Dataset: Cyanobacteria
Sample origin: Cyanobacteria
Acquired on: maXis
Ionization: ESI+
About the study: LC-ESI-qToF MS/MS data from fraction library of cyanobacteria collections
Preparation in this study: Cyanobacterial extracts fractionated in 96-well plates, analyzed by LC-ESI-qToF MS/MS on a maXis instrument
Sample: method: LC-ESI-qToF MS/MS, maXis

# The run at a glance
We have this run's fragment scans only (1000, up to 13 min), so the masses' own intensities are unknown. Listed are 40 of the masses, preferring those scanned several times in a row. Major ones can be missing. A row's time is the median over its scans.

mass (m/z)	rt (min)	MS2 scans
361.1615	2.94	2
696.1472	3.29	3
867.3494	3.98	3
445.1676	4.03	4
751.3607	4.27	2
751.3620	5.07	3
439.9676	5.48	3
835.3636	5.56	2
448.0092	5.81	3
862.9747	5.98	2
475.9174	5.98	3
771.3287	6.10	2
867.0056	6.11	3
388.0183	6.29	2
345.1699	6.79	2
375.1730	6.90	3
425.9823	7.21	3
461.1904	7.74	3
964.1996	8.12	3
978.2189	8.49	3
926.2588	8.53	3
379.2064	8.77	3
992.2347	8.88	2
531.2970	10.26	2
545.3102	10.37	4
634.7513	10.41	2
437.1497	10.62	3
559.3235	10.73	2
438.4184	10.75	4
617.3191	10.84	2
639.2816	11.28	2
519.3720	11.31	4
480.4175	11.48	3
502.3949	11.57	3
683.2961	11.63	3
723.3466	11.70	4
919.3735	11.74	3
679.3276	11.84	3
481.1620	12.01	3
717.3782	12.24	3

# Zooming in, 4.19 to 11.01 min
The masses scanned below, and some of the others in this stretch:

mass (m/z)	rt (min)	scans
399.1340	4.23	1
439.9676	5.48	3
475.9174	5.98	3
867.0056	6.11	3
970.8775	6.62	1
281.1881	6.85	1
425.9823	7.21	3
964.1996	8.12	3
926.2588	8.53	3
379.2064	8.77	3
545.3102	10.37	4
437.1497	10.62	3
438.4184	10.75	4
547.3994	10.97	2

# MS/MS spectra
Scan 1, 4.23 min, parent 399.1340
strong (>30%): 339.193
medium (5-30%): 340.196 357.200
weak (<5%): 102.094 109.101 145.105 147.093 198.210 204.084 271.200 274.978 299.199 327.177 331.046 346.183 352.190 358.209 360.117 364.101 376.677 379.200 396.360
Ion formula probably C24H19N2O4+. This scan alone may not settle the call. Some main peaks are unassigned, so the spectrum may be mixed.

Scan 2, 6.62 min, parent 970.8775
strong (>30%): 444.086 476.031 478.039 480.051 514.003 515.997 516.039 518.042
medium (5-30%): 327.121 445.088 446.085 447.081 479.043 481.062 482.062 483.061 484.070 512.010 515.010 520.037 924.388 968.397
Ion formula probably C62H116NO6+.

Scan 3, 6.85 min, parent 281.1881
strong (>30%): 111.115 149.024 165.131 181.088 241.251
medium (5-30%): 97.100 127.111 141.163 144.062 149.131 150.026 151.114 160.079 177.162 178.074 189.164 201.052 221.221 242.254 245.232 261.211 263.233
Ion formula probably C18H26NaO+. Another ion of the same compound would help confirm this.

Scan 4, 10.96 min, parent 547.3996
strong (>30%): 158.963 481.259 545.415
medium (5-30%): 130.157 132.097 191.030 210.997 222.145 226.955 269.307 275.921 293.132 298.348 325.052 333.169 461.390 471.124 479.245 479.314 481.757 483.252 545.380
Ion formula probably C33H55O6+. This scan alone may not settle the call.

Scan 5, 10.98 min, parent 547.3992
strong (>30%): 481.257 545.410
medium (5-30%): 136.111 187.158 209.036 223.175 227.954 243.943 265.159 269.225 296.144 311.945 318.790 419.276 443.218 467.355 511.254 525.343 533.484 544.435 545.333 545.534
Ion formula probably C33H55O6+. This scan alone may not settle the call.

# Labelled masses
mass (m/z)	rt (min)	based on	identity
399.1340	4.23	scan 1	tentatively C24H19N2O4+ (the spectrum may be mixed)
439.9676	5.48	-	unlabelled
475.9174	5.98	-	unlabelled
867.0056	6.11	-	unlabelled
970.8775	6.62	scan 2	tentatively C62H116NO6+
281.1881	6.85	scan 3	tentatively C18H26NaO+
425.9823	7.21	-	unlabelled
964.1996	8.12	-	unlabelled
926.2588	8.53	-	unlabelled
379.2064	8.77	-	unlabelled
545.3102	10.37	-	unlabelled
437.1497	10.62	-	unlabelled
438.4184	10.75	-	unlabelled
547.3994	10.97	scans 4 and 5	tentatively C33H55O6+